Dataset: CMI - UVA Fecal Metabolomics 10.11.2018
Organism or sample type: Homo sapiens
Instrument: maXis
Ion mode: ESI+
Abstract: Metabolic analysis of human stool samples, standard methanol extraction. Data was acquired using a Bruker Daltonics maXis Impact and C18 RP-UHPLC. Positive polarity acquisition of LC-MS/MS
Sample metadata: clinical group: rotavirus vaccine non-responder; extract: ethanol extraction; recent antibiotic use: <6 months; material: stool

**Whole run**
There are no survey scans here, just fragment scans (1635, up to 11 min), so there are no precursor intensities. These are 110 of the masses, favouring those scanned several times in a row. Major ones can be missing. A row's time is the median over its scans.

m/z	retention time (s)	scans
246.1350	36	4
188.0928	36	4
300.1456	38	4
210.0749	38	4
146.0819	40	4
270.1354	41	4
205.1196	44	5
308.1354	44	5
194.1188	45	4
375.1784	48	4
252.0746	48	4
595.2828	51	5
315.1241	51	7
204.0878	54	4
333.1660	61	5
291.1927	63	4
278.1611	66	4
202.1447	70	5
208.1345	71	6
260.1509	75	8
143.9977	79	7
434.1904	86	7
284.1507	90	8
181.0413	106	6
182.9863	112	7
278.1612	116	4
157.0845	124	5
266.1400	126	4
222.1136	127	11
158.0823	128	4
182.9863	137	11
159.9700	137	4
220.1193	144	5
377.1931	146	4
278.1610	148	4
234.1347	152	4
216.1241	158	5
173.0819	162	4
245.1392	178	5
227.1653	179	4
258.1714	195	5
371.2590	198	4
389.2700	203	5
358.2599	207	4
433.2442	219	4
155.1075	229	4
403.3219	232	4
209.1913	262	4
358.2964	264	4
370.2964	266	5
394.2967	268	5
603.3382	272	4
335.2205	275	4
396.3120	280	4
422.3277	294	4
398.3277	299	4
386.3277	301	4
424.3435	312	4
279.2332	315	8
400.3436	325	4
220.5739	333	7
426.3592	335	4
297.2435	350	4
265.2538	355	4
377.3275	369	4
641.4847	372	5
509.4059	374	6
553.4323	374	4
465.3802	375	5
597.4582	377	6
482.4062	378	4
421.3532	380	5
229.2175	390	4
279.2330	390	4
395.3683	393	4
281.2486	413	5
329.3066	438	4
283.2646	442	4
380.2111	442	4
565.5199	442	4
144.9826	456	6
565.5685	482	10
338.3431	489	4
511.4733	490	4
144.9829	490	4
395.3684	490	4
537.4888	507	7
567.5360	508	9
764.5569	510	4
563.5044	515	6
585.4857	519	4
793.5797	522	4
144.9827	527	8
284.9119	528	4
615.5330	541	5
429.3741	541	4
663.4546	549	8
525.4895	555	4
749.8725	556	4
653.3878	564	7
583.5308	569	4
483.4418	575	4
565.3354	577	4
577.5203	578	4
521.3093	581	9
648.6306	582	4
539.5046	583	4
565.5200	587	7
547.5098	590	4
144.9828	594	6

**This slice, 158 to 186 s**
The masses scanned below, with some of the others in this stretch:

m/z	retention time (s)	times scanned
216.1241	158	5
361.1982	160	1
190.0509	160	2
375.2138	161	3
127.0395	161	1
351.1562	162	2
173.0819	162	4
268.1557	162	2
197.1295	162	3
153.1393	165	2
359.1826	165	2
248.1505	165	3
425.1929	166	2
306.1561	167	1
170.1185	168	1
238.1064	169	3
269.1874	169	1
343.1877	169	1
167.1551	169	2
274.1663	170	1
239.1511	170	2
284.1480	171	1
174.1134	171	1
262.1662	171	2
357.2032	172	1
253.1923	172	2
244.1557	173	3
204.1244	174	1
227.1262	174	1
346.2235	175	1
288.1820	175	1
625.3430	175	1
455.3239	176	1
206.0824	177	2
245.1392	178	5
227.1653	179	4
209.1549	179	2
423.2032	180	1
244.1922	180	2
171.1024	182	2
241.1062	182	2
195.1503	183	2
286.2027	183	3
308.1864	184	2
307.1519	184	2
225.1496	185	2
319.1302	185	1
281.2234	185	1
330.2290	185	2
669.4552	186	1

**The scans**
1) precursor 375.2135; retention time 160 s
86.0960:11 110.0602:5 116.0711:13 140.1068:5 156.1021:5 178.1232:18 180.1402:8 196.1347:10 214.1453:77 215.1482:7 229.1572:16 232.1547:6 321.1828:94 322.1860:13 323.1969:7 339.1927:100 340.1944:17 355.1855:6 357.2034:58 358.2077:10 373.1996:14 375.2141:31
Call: Ion formula C17H31N2O7+; adduct and structure open. Possibly formed in the source. Estimated probability 0.96.
Peak assignments:
- 375.2141 = precursor
- 357.2034 = C17H29N2O6+ (loss of H2O)
- 339.1927 = C17H27N2O5+ (loss of 2 H2O)
- 321.1828 = C17H25N2O4+ (loss of 3 H2O)
- 232.1547 = C11H22NO4+
- 214.1453 = C11H20NO3+
- 196.1347 = C11H18NO2+
- 178.1232 = C11H16NO+
- 156.1021 = C8H14NO2+
- 140.1068 = C8H14NO+
- 116.0711 = C5H10NO2+
- 110.0602 = C6H8NO+
- 86.0960 = C5H12N+

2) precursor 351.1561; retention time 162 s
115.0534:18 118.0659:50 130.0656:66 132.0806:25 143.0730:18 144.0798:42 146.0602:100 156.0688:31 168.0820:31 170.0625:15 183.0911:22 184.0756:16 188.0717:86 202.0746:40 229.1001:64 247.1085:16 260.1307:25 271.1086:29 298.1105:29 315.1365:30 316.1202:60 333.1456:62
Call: C17H23N2O6+; most likely C17H22N2O6 as [M+H]+. No structure assigned. Estimated probability 0.98.
Peak assignments:
- 333.1456 = C17H21N2O5+ (loss of H2O)
- 316.1202 = C17H18NO5+ (loss of H2O + NH3)
- 315.1365 = C17H19N2O4+ (loss of 2 H2O)
- 271.1086 = C15H15N2O3+
- 247.1085 = C13H15N2O3+
- 202.0746 = C11H10N2O2+•
- 188.0717 = C11H10NO2+
- 184.0756 = C12H10NO+
- 168.0820 = C12H10N+
- 156.0688 = C10H8N2+•
- 146.0602 = C9H8NO+
- 143.0730 = C10H9N+•
- 132.0806 = C9H10N+
- 130.0656 = C9H8N+
- 118.0659 = C8H8N+

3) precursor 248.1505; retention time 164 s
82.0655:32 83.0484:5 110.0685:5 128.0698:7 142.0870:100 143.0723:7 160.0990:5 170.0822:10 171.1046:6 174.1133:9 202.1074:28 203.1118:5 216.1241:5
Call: C11H22NO5+; most likely C11H21NO5 as [M+H]+. No structure assigned. Estimated probability 0.93. Class: Carboxylic acids and derivatives.
Peak assignments:
- 216.1241 = C10H18NO4+ (loss of CH4O)
- 202.1074 = C9H16NO4+ (loss of C2H6O)
- 174.1133 = C8H16NO3+ (loss of C3H6O2)
- 170.0822 = C8H12NO3+
- 142.0870 = C7H12NO2+
- 82.0655 = C5H8N+

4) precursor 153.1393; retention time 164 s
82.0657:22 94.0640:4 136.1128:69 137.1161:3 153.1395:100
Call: Ion formula C9H17N2+; adduct and structure open. Estimated probability 1.00.
Peak assignments:
- 153.1395 = precursor
- 136.1128 = C9H14N+ (loss of NH3)
- 82.0657 = C5H8N+ (loss of C4H9N)

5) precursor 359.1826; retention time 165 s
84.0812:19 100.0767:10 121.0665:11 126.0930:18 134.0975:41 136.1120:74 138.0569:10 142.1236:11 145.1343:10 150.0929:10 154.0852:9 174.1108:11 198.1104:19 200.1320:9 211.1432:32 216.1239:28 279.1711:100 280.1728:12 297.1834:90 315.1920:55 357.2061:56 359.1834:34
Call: Neutral losses: CO2 to 315.1920. Fragments with one fitting formula: 145.1343 C7H17N2O+, 142.1236 C8H16NO+, 136.1120 C9H14N+, 134.0975 C9H12N+, 100.0767 C5H10NO+, 84.0812 C5H10N+.

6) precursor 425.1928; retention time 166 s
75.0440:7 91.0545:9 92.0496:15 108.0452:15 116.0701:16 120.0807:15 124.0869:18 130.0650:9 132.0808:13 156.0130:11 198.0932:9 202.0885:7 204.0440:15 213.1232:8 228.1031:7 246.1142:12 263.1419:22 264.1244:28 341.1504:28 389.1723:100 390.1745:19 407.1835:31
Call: C20H29N2O8+; most likely C20H28N2O8 as [M+H]+. No structure assigned. Estimated probability 0.97.
Possible structures for C20H28N2O8 [M+H]+ (probability):
- 0.11 O=C(CNC(Cc1ccccc1)C(=O)N1CCCC1C(=O)O)C(O)C(O)C(O)CO (in silico)
- 0.04 O=C(O)C1CCCN1C(=O)C(Cc1ccccc1)NCC1(O)OC(CO)C(O)C1O (in silico)
- 0.85 none of these
Peak assignments:
- 407.1835 = C20H27N2O7+ (loss of H2O)
- 389.1723 = C20H25N2O6+ (loss of 2 H2O)
- 341.1504 = C19H21N2O4+
- 264.1244 = C14H18NO4+
- 246.1142 = C14H16NO3+
- 228.1031 = C14H14NO2+
- 213.1232 = C10H17N2O3+
- 198.0932 = C13H12NO+
- 132.0808 = C9H10N+
- 130.0650 = C9H8N+
- 120.0807 = C8H10N+
- 116.0701 = C5H10NO2+
- 108.0452 = C6H6NO+
- 92.0496 = C6H6N+
- 91.0545 = C7H7+
- 75.0440 = C3H7O2+

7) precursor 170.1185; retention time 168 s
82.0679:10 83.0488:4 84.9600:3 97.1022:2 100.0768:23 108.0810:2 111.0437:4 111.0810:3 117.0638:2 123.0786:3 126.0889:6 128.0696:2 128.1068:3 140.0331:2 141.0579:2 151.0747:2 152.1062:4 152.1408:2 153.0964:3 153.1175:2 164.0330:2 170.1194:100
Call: C9H16NO2+; most likely C9H15NO2 as [M+H]+. No structure assigned. Estimated probability 0.77.
Peak assignments:
- 170.1194 = precursor
- 128.1068 = C7H14NO+ (loss of C2H2O)
- 111.0810 = C7H11O+ (loss of C2H5NO)
- 111.0437 = C6H7O2+ (loss of C3H9N)
- 108.0810 = C7H10N+ (loss of C2H6O2)
- 100.0768 = C5H10NO+ (loss of C4H6O)
- 97.1022 = C7H13+ (loss of C2H3NO2)
- 83.0488 = C5H7O+ (loss of C4H9NO)

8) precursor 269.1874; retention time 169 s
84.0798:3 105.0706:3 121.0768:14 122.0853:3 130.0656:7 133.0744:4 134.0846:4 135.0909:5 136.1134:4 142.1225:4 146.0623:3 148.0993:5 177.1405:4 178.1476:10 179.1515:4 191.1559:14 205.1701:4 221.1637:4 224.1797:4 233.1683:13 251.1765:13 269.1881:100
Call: Ion C14H25N2O3+; neutral C14H24N2O3, RDBE 4; structure open.
Peak assignments:
- 269.1881 = precursor
- 251.1765 = C14H23N2O2+ (loss of H2O)
- 205.1701 = C13H21N2+ (loss of CH2O2 + H2O)
- 191.1559 = C12H19N2+ (loss of C2H6O3)
- 178.1476 = C11H18N2+•
- 148.0993 = C9H12N2+•
- 142.1225 = C8H16NO+
- 136.1134 = C9H14N+
- 134.0846 = C8H10N2+•
- 130.0656 = C9H8N+
- 122.0853 = C7H10N2+•
- 121.0768 = C7H9N2+
- 105.0706 = C8H9+

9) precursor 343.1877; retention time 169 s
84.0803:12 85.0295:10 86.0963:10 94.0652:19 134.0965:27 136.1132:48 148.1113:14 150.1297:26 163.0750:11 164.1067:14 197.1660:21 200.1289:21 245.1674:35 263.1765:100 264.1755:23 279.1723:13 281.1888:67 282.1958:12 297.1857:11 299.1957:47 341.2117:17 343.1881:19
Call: C16H27N2O6+; most likely C16H26N2O6 as [M+H]+. No structure assigned. This scan alone may not settle the call. Estimated probability 0.84.
Peak assignments:
- 343.1881 = precursor
- 282.1958 = C15H26N2O3+•
- 279.1723 = C15H23N2O3+ (loss of CH2O2 + H2O)
- 263.1765 = C15H23N2O2+ (loss of CH4O4)
- 200.1289 = C10H18NO3+
- 197.1660 = C11H21N2O+
- 164.1067 = C10H14NO+
- 163.0750 = C10H11O2+
- 136.1132 = C9H14N+
- 134.0965 = C9H12N+
- 94.0652 = C6H8N+
- 86.0963 = C5H12N+
- 85.0295 = C4H5O2+
- 84.0803 = C5H10N+

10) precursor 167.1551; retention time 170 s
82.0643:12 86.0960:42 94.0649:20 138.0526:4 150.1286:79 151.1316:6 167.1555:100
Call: Ion formula C10H19N2+; adduct and structure open. Estimated probability 1.00.
Peak assignments:
- 167.1555 = precursor
- 150.1286 = C10H16N+ (loss of NH3)
- 94.0649 = C6H8N+ (loss of C4H11N)
- 86.0960 = C5H12N+ (loss of C5H7N)

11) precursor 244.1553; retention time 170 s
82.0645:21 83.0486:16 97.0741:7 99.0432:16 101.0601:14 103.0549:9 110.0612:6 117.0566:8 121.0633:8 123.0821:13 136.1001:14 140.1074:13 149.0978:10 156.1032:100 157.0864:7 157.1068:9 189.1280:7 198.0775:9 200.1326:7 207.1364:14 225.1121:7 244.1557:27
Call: Ion formula C12H22NO4+; adduct and structure open. Estimated probability 0.98.
Peak assignments:
- 244.1557 = precursor
- 157.0864 = C8H13O3+ (loss of C4H9NO)
- 156.1032 = C8H14NO2+ (loss of C4H8O2)
- 140.1074 = C8H14NO+
- 110.0612 = C6H8NO+
- 103.0549 = C8H7+
- 101.0601 = C5H9O2+
- 83.0486 = C5H7O+
- 82.0645 = C5H8N+

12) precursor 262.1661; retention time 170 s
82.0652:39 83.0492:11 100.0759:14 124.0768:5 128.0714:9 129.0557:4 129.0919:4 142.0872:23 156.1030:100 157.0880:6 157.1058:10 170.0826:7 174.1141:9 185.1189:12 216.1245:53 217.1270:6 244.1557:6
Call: C12H24NO5+; most likely C12H23NO5 as [M+H]+. No structure assigned. Estimated probability 1.00. Class: Carboxylic acids and derivatives.
Peak assignments:
- 244.1557 = C12H22NO4+ (loss of H2O)
- 216.1245 = C10H18NO4+ (loss of C2H6O)
- 185.1189 = C10H17O3+ (loss of C2H7NO2)
- 174.1141 = C8H16NO3+ (loss of C4H8O2)
- 156.1030 = C8H14NO2+
- 142.0872 = C7H12NO2+
- 129.0919 = C7H13O2+
- 129.0557 = C6H9O3+
- 128.0714 = C6H10NO2+
- 124.0768 = C7H10NO+
- 100.0759 = C5H10NO+
- 83.0492 = C5H7O+
- 82.0652 = C5H8N+

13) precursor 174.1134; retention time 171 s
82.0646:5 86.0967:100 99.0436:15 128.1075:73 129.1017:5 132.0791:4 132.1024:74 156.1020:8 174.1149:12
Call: Ion formula C8H16NO3+; adduct and structure open. Estimated probability 1.00. Class: Carboxylic acids and derivatives.
Peak assignments:
- 174.1149 = precursor
- 156.1020 = C8H14NO2+ (loss of H2O)
- 132.1024 = C6H14NO2+ (loss of C2H2O)
- 128.1075 = C7H14NO+ (loss of CH2O2)
- 99.0436 = C5H7O2+ (loss of C3H9NO)
- 86.0967 = C5H12N+ (loss of C3H4O3)
- 82.0646 = C5H8N+ (loss of C3H8O3)

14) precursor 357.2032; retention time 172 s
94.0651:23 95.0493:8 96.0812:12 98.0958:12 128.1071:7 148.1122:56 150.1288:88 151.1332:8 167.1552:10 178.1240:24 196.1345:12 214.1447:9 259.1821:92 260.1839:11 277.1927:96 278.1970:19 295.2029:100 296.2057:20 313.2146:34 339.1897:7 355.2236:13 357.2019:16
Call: Ion formula probably C17H29N2O6+. Estimated probability 0.59.
Peak assignments:
- 357.2019 = precursor
- 313.2146 = C16H29N2O4+ (loss of CO2)
- 295.2029 = C16H27N2O3+ (loss of CH2O3)
- 277.1927 = C16H25N2O2+ (loss of CH4O4)
- 259.1821 = C16H23N2O+
- 214.1447 = C11H20NO3+
- 196.1345 = C11H18NO2+
- 178.1240 = C11H16NO+
- 167.1552 = C10H19N2+
- 150.1288 = C10H16N+
- 148.1122 = C10H14N+
- 128.1071 = C7H14NO+
- 98.0958 = C6H12N+
- 96.0812 = C6H10N+
- 95.0493 = C6H7O+
- 94.0651 = C6H8N+

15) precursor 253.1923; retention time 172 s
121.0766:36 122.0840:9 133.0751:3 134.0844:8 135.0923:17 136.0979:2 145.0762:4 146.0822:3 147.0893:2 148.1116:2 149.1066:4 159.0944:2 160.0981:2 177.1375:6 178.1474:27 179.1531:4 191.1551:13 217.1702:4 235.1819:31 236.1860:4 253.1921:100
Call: Ion formula probably C14H25N2O2+. Estimated probability 0.51.
Peak assignments:
- 253.1921 = precursor
- 235.1819 = C14H23N2O+ (loss of H2O)
- 217.1702 = C14H21N2+ (loss of 2 H2O)
- 191.1551 = C12H19N2+ (loss of C2H6O2)
- 178.1474 = C11H18N2+•
- 148.1116 = C10H14N+
- 135.0923 = C8H11N2+
- 134.0844 = C8H10N2+•
- 122.0840 = C7H10N2+•
- 121.0766 = C7H9N2+

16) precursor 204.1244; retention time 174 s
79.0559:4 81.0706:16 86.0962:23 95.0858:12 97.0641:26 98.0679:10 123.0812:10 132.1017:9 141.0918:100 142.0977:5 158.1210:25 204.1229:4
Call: Ion formula C9H18NO4+; adduct and structure open. Estimated probability 1.00.
Peak assignments:
- 204.1229 = precursor
- 141.0918 = C8H13O2+ (loss of CH5NO2)
- 123.0812 = C8H11O+
- 97.0641 = C6H9O+
- 95.0858 = C7H11+
- 81.0706 = C6H9+

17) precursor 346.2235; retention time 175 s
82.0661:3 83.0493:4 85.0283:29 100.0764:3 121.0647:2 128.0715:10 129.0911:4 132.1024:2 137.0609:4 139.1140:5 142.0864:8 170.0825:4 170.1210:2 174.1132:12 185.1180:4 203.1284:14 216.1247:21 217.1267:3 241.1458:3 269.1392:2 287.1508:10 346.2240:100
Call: Lipid: CAR 10:1;O2 (C17H31NO6, [M+H]+).
Peak assignments:
- 346.2240 = precursor
- 287.1508 = C14H23O6+ (loss of C3H9N)
- 269.1392 = C14H21O5+
- 216.1247 = C10H18NO4+
- 203.1284 = C10H19O4+
- 185.1180 = C10H17O3+
- 174.1132 = C8H16NO3+
- 170.0825 = C8H12NO3+
- 142.0864 = C7H12NO2+
- 137.0609 = C8H9O2+
- 132.1024 = C6H14NO2+
- 129.0911 = C7H13O2+
- 128.0715 = C6H10NO2+
- 121.0647 = C8H9O+
- 100.0764 = C5H10NO+
- 85.0283 = C4H5O2+
- 83.0493 = C5H7O+
- 82.0661 = C5H8N+

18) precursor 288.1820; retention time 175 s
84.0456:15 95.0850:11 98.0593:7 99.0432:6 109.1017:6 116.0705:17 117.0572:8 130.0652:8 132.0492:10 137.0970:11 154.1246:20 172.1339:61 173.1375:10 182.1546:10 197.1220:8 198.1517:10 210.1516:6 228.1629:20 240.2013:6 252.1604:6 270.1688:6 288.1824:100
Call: Ion formula C14H26NO5+; adduct and structure open. Estimated probability 0.99.
Peak assignments:
- 288.1824 = precursor
- 252.1604 = C14H22NO3+ (loss of 2 H2O)
- 182.1546 = C11H20NO+
- 172.1339 = C9H18NO2+
- 137.0970 = C9H13O+
- 130.0652 = C9H8N+
- 117.0572 = C8H7N+•
- 116.0705 = C5H10NO2+
- 109.1017 = C8H13+
- 95.0850 = C7H11+
- 84.0456 = C4H6NO+

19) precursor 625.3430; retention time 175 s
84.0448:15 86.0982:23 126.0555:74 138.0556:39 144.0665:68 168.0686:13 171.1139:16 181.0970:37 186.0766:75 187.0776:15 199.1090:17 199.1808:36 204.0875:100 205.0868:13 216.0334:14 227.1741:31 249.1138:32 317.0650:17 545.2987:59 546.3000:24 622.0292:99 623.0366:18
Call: Fragments with one fitting formula: 144.0665 C6H10NO3+, 84.0448 C4H6NO+.

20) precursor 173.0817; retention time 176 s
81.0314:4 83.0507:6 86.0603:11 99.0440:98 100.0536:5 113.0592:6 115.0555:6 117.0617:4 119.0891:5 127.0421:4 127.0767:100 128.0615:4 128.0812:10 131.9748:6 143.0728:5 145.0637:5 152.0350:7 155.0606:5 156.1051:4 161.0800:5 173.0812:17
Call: C8H13O4+; most likely C8H12O4 as [M+H]+. No structure assigned. Estimated probability 0.90.
Possible structures for C8H12O4 [M+H]+ (probability):
- 0.18 Ethyl 2,4-dioxohexanoate, CCOC(=O)C(=O)CC(=O)CC
- 0.05 ethyl 1-hydroxy-2-oxocyclopentane-1-carboxylate, CCOC(=O)C1(O)CCCC1=O
- 0.05 methyl 3,5-dimethyl-2-oxooxolane-3-carboxylate, COC(=O)C1(C)CC(C)OC1=O
- 0.72 none of these
Peak assignments:
- 173.0812 = precursor
- 127.0767 = C7H11O2+ (loss of CH2O2)
- 113.0592 = C6H9O2+ (loss of C2H4O2)
- 99.0440 = C5H7O2+ (loss of C3H6O2)

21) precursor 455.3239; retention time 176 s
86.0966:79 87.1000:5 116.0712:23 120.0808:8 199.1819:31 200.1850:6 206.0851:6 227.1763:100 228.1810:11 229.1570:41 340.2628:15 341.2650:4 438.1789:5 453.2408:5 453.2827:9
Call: C23H43N4O5+; most likely C23H42N4O5 as [M+H]+. No structure assigned. Estimated probability 0.95.
Peak assignments:
- 229.1570 = C14H19N3+•
- 227.1763 = C12H23N2O2+
- 199.1819 = C11H23N2O+
- 120.0808 = C8H10N+
- 116.0712 = C5H10NO2+
- 86.0966 = C5H12N+

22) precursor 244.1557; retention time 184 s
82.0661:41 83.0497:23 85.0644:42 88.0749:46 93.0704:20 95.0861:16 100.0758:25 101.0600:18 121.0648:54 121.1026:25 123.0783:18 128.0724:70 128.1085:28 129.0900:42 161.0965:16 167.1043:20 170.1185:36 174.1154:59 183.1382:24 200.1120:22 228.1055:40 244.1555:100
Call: This mass peaks at the same time as that of scan 12, and the two masses fit one molecule, C12H23NO5, as [M+H]+ there and [M+H-H2O]+ here. That would make the ion C12H22NO4+.

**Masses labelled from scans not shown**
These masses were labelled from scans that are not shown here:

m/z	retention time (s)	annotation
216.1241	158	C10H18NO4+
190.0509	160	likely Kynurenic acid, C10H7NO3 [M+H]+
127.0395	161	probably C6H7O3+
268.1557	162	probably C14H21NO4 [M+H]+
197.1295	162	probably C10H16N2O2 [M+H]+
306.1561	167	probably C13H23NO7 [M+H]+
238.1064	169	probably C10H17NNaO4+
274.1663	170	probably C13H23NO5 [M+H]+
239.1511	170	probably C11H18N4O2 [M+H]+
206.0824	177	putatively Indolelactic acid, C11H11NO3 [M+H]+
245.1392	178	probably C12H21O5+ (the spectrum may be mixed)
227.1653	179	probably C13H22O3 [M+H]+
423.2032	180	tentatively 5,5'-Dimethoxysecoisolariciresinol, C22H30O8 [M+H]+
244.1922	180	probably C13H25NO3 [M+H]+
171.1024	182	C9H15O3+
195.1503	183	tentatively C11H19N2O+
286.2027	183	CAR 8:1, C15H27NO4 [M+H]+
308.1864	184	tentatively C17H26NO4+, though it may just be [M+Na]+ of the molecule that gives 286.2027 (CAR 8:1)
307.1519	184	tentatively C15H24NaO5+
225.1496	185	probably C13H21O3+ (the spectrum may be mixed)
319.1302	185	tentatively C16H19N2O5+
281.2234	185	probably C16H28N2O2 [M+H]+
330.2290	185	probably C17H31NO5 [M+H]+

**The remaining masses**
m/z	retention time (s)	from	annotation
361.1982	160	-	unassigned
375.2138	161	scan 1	C17H31N2O7+
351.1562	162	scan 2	probably C17H22N2O6 [M+H]+
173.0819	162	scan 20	probably C8H12O4 [M+H]+
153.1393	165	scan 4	C9H17N2+
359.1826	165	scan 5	unassigned
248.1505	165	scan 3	probably C11H21NO5 [M+H]+
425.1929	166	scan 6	probably C20H28N2O8 [M+H]+
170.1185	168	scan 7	probably C9H15NO2 [M+H]+
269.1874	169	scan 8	C14H25N2O3+
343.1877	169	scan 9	probably C16H26N2O6 [M+H]+
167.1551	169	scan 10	C10H19N2+
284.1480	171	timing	probably [M+Na]+ of the molecule that gives 262.1662 (C12H23NO5)
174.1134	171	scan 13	C8H16NO3+
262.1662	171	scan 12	probably C12H23NO5 [M+H]+
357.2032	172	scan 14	tentatively C17H29N2O6+
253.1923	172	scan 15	tentatively C14H25N2O2+
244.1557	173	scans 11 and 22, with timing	probably [M+H-H2O]+ of the molecule that gives 262.1662 (C12H23NO5)
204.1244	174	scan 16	C9H18NO4+
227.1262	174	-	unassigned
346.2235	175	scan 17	CAR 10:1;O2, C17H31NO6 [M+H]+
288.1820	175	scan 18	C14H26NO5+
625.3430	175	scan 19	unassigned
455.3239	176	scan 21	probably C23H42N4O5 [M+H]+
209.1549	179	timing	probably [M+H-H2O]+ of the molecule that gives 227.1653 (C13H22O3)
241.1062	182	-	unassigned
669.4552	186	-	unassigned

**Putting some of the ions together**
- At 171 s, 3 masses probably come from one molecule, C12H23NO5: 262.1662 [M+H]+, 284.1480 [M+Na]+ and 244.1557 [M+H-H2O]+.
- At 179 s, 2 masses probably come from one molecule, C13H22O3: 227.1653 [M+H]+ and 209.1549 [M+H-H2O]+.